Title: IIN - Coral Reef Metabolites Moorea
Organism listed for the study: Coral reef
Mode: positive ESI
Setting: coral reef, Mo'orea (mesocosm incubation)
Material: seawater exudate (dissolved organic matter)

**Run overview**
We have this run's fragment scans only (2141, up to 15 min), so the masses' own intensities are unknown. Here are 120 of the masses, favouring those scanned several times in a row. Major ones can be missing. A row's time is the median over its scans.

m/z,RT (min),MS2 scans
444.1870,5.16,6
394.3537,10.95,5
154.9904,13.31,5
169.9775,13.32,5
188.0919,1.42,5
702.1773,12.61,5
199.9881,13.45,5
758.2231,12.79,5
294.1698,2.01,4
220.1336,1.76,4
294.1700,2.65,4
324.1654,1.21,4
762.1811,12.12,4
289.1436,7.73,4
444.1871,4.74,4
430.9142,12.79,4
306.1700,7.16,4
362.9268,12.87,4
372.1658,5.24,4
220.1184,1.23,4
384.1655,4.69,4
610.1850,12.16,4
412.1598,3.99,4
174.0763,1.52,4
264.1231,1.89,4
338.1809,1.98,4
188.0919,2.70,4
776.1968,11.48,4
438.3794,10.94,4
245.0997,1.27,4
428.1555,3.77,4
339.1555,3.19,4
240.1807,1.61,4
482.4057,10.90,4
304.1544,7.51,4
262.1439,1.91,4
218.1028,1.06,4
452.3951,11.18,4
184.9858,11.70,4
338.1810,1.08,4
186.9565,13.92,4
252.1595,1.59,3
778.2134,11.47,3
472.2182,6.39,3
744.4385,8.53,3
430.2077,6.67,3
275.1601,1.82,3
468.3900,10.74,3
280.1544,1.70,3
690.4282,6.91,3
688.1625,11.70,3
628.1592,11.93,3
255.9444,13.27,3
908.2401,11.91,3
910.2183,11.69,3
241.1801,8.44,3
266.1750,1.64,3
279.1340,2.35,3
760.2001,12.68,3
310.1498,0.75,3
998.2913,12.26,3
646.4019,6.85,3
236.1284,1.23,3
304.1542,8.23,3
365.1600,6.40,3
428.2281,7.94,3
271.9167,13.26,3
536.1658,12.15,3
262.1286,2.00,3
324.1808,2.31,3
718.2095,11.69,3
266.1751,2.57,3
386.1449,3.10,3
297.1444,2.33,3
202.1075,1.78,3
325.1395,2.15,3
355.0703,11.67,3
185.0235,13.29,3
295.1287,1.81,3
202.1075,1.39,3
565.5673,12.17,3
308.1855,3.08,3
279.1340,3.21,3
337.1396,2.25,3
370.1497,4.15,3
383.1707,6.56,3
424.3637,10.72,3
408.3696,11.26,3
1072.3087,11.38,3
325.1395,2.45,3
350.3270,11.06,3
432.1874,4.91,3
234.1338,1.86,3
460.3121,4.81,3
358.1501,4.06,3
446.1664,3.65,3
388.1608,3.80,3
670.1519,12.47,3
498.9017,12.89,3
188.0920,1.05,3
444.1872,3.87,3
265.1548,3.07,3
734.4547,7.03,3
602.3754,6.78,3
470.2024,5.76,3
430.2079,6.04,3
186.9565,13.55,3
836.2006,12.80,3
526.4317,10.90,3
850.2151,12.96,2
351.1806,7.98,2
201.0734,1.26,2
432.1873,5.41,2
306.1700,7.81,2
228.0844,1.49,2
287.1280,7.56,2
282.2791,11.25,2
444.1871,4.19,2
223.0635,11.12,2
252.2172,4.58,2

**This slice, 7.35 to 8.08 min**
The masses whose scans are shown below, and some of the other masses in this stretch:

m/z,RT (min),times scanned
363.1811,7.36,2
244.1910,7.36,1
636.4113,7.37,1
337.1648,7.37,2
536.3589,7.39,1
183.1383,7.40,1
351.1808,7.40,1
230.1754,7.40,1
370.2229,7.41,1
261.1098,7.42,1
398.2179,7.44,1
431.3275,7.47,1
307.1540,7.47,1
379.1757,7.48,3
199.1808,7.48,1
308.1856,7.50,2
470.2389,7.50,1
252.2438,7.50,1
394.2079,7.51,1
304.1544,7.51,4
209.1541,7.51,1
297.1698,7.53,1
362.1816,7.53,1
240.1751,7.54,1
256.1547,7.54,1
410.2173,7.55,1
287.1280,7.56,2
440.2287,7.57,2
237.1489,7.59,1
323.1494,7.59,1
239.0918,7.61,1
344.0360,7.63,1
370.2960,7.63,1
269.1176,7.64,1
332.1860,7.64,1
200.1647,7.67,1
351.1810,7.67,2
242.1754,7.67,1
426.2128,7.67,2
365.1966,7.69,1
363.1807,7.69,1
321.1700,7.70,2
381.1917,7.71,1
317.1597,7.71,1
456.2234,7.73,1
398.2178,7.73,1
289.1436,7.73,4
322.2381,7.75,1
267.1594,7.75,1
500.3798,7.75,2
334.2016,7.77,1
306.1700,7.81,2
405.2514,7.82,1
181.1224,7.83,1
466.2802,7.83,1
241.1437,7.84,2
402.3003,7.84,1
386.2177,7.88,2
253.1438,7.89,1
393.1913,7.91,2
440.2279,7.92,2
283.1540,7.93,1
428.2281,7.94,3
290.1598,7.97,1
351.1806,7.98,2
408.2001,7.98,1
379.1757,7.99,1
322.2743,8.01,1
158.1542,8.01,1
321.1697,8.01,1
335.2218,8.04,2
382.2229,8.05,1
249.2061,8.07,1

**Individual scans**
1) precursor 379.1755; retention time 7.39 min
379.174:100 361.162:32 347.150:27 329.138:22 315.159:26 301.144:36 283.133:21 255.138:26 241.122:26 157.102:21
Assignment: C20H27O7+; most likely C20H26O7 as [M+H]+. No structure assigned. Estimated probability 0.88.

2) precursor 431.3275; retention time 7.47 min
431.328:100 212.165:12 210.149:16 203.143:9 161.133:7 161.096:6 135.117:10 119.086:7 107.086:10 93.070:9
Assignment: C26H43N2O3+; most likely C26H42N2O3 as [M+H]+. No structure assigned. Estimated probability 0.89.

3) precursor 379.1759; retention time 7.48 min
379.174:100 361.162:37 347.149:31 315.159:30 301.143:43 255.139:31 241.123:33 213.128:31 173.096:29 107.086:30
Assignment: Fragments: 301.143 C18H21O4+, 255.139 C17H19O2+, 241.123 C16H17O2+, 213.128 C15H17O+. C20H27O7+; most likely C20H26O7 as [M+H]+. No structure assigned. Estimated probability 0.87.

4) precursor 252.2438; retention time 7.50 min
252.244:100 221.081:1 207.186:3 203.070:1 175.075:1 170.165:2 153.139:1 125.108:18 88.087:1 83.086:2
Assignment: Tentatively 2,3-dicyclohexyl-1,1-dimethylguanidine, CN(C)C(=NC1CCCCC1)NC1CCCCC1 (C15H29N3, [M+H]+). Estimated probability 0.51.
Possible structures for C15H29N3 [M+H]+ (probability): 2,3-dicyclohexyl-1,1-dimethylguanidine, CN(C)C(=NC1CCCCC1)NC1CCCCC1, p=0.51 | something else, p=0.49

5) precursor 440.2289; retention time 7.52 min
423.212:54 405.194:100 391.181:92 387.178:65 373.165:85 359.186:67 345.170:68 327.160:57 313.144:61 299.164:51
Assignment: The ion is C22H34NO8+. Estimated probability 1.00.

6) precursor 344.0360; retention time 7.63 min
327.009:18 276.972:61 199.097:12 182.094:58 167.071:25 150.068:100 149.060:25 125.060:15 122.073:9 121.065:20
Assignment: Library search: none. Tentative formulas, best first: C14H15ClNO5S+, score 0.35. Neutral losses: NH3 to 327.009. Fragments with one fitting formula: 125.060 C7H9O2+, 121.065 C8H9O+.

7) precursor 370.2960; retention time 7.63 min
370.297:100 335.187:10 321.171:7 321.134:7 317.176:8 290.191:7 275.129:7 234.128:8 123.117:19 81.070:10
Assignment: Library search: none. Formula: undetermined. Fragments with one fitting formula: 123.117 C9H15+, 81.070 C6H9+.

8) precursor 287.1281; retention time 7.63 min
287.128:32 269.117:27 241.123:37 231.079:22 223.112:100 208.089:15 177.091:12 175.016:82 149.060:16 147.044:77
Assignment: The ion is C17H19O4+. This scan alone may not settle the call. Estimated probability 0.94.

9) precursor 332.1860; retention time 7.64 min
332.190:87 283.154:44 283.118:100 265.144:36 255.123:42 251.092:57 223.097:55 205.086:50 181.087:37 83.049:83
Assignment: The ion is C19H26NO4+. This scan alone may not settle the call. Estimated probability 0.90.

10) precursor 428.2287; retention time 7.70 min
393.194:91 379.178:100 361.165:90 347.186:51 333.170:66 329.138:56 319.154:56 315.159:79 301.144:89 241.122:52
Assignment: Fragments: 361.165 C20H25O6+, 333.170 C19H25O5+, 315.159 C19H23O4+, 301.144 C18H21O4+. C21H34NO8+; most likely C21H30O8 as [M+NH4]+. No structure assigned. Estimated probability 0.96.

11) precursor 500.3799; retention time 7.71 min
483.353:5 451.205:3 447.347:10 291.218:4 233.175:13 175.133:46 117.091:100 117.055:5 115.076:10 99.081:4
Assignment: Assigned product ions: 233.175 C12H25O4+, 175.133 C9H19O3+, 117.091 C6H13O2+, 115.076 C6H11O2+. Likely PPG (8), CC(O)COC(C)COC(C)COC(C)COC(C)COC(C)COC(C)COC(C)CO (C24H50O9, [M+NH4]+). Estimated probability 0.74.
Possible structures for C24H50O9 [M+NH4]+ (probability): PPG (8), CC(O)COC(C)COC(C)COC(C)COC(C)COC(C)COC(C)COC(C)CO, p=0.74 | OCCCOCCCOCCCOCCCOCCCOCCCOCCCOCCCO, p=0.05 | CC(O)COC(C)COC(C)COC(C)COCC(C)OCC(C)OCC(C)OCC(C)O, p=0.04 | something else, p=0.17

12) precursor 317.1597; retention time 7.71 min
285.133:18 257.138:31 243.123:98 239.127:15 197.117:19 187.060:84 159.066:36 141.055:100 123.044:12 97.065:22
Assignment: C15H25O7+; most likely C15H24O7 as [M+H]+. No structure assigned. Estimated probability 0.90.

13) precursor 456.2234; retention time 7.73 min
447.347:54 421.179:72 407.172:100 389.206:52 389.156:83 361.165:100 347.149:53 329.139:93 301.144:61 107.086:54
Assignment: Assigned ions: 407.172 C21H27O8+, 361.165 C20H25O6+, 329.139 C19H21O5+, 107.086 C8H11+. The ion is C22H34NO9+. Estimated probability 1.00.

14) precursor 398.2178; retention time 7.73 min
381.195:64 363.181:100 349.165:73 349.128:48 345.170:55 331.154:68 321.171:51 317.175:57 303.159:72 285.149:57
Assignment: Assigned ions: 363.181 C20H27O6+, 349.165 C19H25O6+, 331.154 C19H23O5+, 317.175 C19H25O4+, 303.159 C18H23O4+, 285.149 C18H21O3+. C20H32NO7+; most likely C20H28O7 as [M+NH4]+. No structure assigned. Estimated probability 0.96.

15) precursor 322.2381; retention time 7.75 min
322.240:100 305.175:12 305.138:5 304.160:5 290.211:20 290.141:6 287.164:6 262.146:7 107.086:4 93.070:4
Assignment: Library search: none. Formula: undetermined. Neutral losses: CH4O to 290.211. Fragments with one fitting formula: 107.086 C8H11+, 93.070 C7H9+.

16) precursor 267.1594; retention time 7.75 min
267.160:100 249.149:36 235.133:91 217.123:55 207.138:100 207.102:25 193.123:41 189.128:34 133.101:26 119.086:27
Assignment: The ion is C15H23O4+. Estimated probability 1.00.

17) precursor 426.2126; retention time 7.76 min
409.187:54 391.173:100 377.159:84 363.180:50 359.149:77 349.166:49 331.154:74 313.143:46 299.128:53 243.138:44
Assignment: Assigned ions: 377.159 C20H25O7+, 359.149 C20H23O6+. C21H32NO8+; most likely C21H28O8 as [M+NH4]+. No structure assigned. Estimated probability 0.96.

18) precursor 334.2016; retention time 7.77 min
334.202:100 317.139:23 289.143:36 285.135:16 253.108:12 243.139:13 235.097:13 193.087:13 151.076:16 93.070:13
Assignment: The ion is C19H28NO4+. Estimated probability 0.99.

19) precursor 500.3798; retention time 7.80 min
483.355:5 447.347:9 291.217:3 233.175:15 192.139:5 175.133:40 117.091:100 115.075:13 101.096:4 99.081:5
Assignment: Likely PPG (8), CC(O)COC(C)COC(C)COC(C)COC(C)COC(C)COC(C)COC(C)CO (C24H50O9, [M+NH4]+). Estimated probability 0.77. Class: Organooxygen compounds.
Possible structures for C24H50O9 [M+NH4]+ (probability): PPG (8), CC(O)COC(C)COC(C)COC(C)COC(C)COC(C)COC(C)COC(C)CO, p=0.77 | OCCCOCCCOCCCOCCCOCCCOCCCOCCCOCCCO, p=0.05 | CC(O)COC(C)COC(C)COC(C)COCC(C)OCC(C)OCC(C)OCC(C)O, p=0.04 | something else, p=0.14

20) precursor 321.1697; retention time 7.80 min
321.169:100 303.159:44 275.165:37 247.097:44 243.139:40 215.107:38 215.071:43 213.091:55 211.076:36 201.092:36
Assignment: Fragments: 303.159 C18H23O4+, 247.097 C14H15O4+. C18H25O5+; most likely C18H24O5 as [M+H]+. No structure assigned. Estimated probability 0.84.

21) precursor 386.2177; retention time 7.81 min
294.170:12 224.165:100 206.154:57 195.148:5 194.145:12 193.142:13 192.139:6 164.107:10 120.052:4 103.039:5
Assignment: Fragment formulas: 294.170 C16H24NO4+, 224.165 C13H22NO2+, 206.154 C13H20NO+, 164.107 C10H14NO+. C19H32NO7+; most likely C19H31NO7 as [M+H]+. No structure assigned. Estimated probability 0.92.

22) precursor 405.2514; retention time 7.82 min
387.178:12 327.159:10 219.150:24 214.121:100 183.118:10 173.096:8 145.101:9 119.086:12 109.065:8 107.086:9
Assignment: Fragments: 219.150 C13H19N2O+, 214.121 C12H17NNaO+, 183.118 C14H15+, 119.086 C9H11+. The ion is C24H34N2NaO2+. Estimated probability 0.91.

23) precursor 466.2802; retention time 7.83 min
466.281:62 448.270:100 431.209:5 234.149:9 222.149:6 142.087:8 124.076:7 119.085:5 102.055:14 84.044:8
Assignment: Fragments: 448.270 C25H38NO6+, 234.149 C14H20NO2+, 102.055 C4H8NO2+, 84.044 C4H6NO+. The ion is C25H40NO7+. Estimated probability 1.00.

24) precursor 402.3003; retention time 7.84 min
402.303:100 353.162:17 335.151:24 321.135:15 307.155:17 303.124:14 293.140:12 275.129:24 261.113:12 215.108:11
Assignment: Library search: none. Formula: undetermined.

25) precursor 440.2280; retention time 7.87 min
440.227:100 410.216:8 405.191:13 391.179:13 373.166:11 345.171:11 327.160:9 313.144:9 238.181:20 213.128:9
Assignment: Reads as calcium adduct ion (CaC17H37N4O5Na+). Estimated probability 0.53.

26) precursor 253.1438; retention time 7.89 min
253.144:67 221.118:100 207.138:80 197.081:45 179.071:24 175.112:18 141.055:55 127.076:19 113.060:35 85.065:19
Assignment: C14H21O4+; most likely C14H20O4 as [M+H]+. No structure assigned. Estimated probability 0.87.

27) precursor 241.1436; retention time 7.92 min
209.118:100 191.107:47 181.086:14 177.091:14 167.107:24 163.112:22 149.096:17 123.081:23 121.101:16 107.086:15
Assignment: C13H21O4+; most likely C13H20O4 as [M+H]+. No structure assigned. Estimated probability 0.96.

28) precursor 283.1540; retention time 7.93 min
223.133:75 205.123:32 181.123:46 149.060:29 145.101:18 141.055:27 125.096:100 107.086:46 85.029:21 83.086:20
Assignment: The ion is C15H23O5+. Estimated probability 1.00.

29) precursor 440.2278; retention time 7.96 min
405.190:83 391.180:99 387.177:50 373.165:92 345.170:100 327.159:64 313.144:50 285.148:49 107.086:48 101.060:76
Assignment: C22H34NO8+; most likely C22H30O8 as [M+NH4]+. No structure assigned. Estimated probability 0.95.

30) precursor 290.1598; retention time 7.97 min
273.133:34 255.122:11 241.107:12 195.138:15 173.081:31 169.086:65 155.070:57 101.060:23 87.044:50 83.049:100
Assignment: Fragment formulas: 169.086 C9H13O3+, 155.070 C8H11O3+, 87.044 C4H7O2+, 83.049 C5H7O+. The ion is C13H24NO6+. Estimated probability 1.00.

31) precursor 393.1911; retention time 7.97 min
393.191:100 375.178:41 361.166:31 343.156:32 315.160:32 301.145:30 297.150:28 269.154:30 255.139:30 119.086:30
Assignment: This mass peaks at the same time as that of scan 10, and the two masses fit one molecule, C21H30O8, as [M+NH4]+ there and [M+H-H2O]+ here. So this ion is probably C21H29O7+.

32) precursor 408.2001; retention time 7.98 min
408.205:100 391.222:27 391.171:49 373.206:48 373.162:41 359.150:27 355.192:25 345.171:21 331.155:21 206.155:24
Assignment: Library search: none. Formula: undetermined. Neutral losses: H2O + NH3 to 373.162.

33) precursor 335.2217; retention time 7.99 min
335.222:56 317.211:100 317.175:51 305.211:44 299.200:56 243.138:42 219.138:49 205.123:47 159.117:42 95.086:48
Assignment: Fragment formulas: 317.211 C20H29O3+, 299.200 C20H27O2+. The ion is C20H31O4+. Estimated probability 1.00.

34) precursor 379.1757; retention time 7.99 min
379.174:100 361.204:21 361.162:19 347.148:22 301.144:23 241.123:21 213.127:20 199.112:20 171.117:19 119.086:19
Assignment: Assigned ions: 347.148 C19H23O6+, 301.144 C18H21O4+, 241.123 C16H17O2+, 213.127 C15H17O+, 199.112 C14H15O+, 119.086 C9H11+. C20H27O7+; most likely C20H26O7 as [M+H]+. No structure assigned. Estimated probability 0.72.

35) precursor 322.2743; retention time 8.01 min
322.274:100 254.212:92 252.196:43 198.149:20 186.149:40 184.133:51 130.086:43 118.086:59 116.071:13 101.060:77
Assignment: C20H36NO2+; most likely C20H35NO2 as [M+H]+. No structure assigned. Estimated probability 0.89.

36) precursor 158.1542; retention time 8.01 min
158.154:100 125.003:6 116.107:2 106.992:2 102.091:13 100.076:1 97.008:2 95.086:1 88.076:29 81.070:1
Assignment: Assigned ions: 116.107 C6H14NO+, 102.091 C5H12NO+, 100.076 C5H10NO+, 88.076 C4H10NO+. C9H20NO+; most likely C9H19NO as [M+H]+. No structure assigned. Estimated probability 0.99.

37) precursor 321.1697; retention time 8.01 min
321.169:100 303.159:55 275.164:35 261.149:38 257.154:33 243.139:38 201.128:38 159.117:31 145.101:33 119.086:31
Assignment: C18H25O5+; most likely C18H24O5 as [M+H]+. No structure assigned. Estimated probability 0.86.

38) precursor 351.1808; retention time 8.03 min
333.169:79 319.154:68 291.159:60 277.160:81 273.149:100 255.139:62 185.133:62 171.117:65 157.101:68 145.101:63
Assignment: C19H27O6+; most likely C19H26O6 as [M+H]+. No structure assigned. Estimated probability 0.85.

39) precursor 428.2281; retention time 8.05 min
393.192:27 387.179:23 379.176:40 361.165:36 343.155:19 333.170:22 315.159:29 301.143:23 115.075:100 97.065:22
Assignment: C21H34NO8+; most likely C21H30O8 as [M+NH4]+. No structure assigned. Estimated probability 0.96.

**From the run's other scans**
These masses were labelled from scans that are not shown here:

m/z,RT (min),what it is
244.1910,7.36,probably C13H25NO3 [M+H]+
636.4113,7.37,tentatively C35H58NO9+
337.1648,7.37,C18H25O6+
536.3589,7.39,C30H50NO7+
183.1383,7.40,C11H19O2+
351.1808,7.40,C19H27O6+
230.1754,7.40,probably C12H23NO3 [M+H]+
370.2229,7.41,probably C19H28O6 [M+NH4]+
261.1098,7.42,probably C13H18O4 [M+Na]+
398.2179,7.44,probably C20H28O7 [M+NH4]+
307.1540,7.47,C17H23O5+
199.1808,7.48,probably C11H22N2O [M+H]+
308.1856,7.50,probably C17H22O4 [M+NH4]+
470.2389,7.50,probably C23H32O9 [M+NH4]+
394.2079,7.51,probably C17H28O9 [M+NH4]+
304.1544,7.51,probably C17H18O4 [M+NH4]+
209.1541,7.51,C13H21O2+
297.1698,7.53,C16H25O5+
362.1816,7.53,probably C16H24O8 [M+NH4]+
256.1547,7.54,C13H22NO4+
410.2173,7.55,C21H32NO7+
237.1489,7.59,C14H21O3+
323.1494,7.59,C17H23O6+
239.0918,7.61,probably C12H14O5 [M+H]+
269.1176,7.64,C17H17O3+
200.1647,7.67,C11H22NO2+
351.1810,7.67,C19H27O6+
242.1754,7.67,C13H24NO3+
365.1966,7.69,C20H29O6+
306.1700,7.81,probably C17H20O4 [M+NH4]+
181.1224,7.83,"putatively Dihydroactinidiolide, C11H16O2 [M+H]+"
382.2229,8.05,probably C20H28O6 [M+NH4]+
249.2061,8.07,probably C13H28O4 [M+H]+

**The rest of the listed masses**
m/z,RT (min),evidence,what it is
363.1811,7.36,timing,probably [M+H-H2O]+ of the molecule that gives 398.2179 (C20H28O7)
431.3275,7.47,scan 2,probably C26H42N2O3 [M+H]+
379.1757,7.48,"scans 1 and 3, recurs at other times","probably C20H26O7 [M+H]+ (perhaps background, or a peak's tail)"
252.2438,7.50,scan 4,"tentatively 2,3-dicyclohexyl-1,1-dimethylguanidine, C15H29N3 [M+H]+, usually a lab contaminant"
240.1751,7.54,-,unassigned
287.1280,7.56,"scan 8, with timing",probably [M+H]+ of the molecule that gives 304.1544 (C17H18O4)
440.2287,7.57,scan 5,C22H34NO8+
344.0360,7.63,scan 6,unassigned
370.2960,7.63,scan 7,unassigned
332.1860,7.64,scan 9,probably C19H26NO4+
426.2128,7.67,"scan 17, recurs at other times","probably C21H28O8 [M+NH4]+ (perhaps background, or a peak's tail)"
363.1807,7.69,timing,probably [M+H-H2O]+ of the molecule that gives 398.2178 (C20H28O7)
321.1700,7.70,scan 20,probably C18H24O5 [M+H]+
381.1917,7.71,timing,probably [M+H]+ of the molecule that gives 398.2178 (C20H28O7)
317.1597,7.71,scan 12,probably C15H24O7 [M+H]+
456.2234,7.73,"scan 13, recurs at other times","C22H34NO9+ (perhaps background, or a peak's tail)"
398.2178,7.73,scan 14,probably C20H28O7 [M+NH4]+
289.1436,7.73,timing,probably [M+H]+ of the molecule that gives 306.1700 (C17H20O4)
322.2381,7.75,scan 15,unassigned
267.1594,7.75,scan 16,C15H23O4+
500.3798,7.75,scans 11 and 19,"likely PPG (8), C24H50O9 [M+NH4]+, usually a lab contaminant"
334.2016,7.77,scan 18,C19H28NO4+
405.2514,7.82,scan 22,C24H34N2NaO2+
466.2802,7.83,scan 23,C25H40NO7+
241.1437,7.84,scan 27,probably C13H20O4 [M+H]+
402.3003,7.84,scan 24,unassigned
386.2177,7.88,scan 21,probably C19H31NO7 [M+H]+
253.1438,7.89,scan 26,probably C14H20O4 [M+H]+
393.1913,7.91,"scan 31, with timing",probably [M+H-H2O]+ of the molecule that gives 428.2281 (C21H30O8)
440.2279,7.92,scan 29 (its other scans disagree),probably C22H30O8 [M+NH4]+
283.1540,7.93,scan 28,C15H23O5+
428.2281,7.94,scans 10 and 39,probably C21H30O8 [M+NH4]+
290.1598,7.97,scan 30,C13H24NO6+
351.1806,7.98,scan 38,probably C19H26O6 [M+H]+
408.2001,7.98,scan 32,unassigned
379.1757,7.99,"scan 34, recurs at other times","probably C20H26O7 [M+H]+ (perhaps background, or a peak's tail)"
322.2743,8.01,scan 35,probably C20H35NO2 [M+H]+
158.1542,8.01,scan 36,probably C9H19NO [M+H]+
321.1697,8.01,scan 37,probably C18H24O5 [M+H]+
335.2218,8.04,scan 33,C20H31O4+

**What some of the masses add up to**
- At 7.44 min, 2 masses probably come from one molecule, C20H28O7: 398.2179 [M+NH4]+ and 363.1811 [M+H-H2O]+.
- At 7.51 min, 2 masses probably come from one molecule, C17H18O4: 304.1544 [M+NH4]+ and 287.1280 [M+H]+.
- At 7.73 min, 3 masses probably come from one molecule, C20H28O7: 398.2178 [M+NH4]+, 381.1917 [M+H]+ and 363.1807 [M+H-H2O]+.
- At 7.81 min, 2 masses probably come from one molecule, C17H20O4: 306.1700 [M+NH4]+ and 289.1436 [M+H]+.
- At 7.94 min, 2 masses probably come from one molecule, C21H30O8: 428.2281 [M+NH4]+ and 393.1913 [M+H-H2O]+.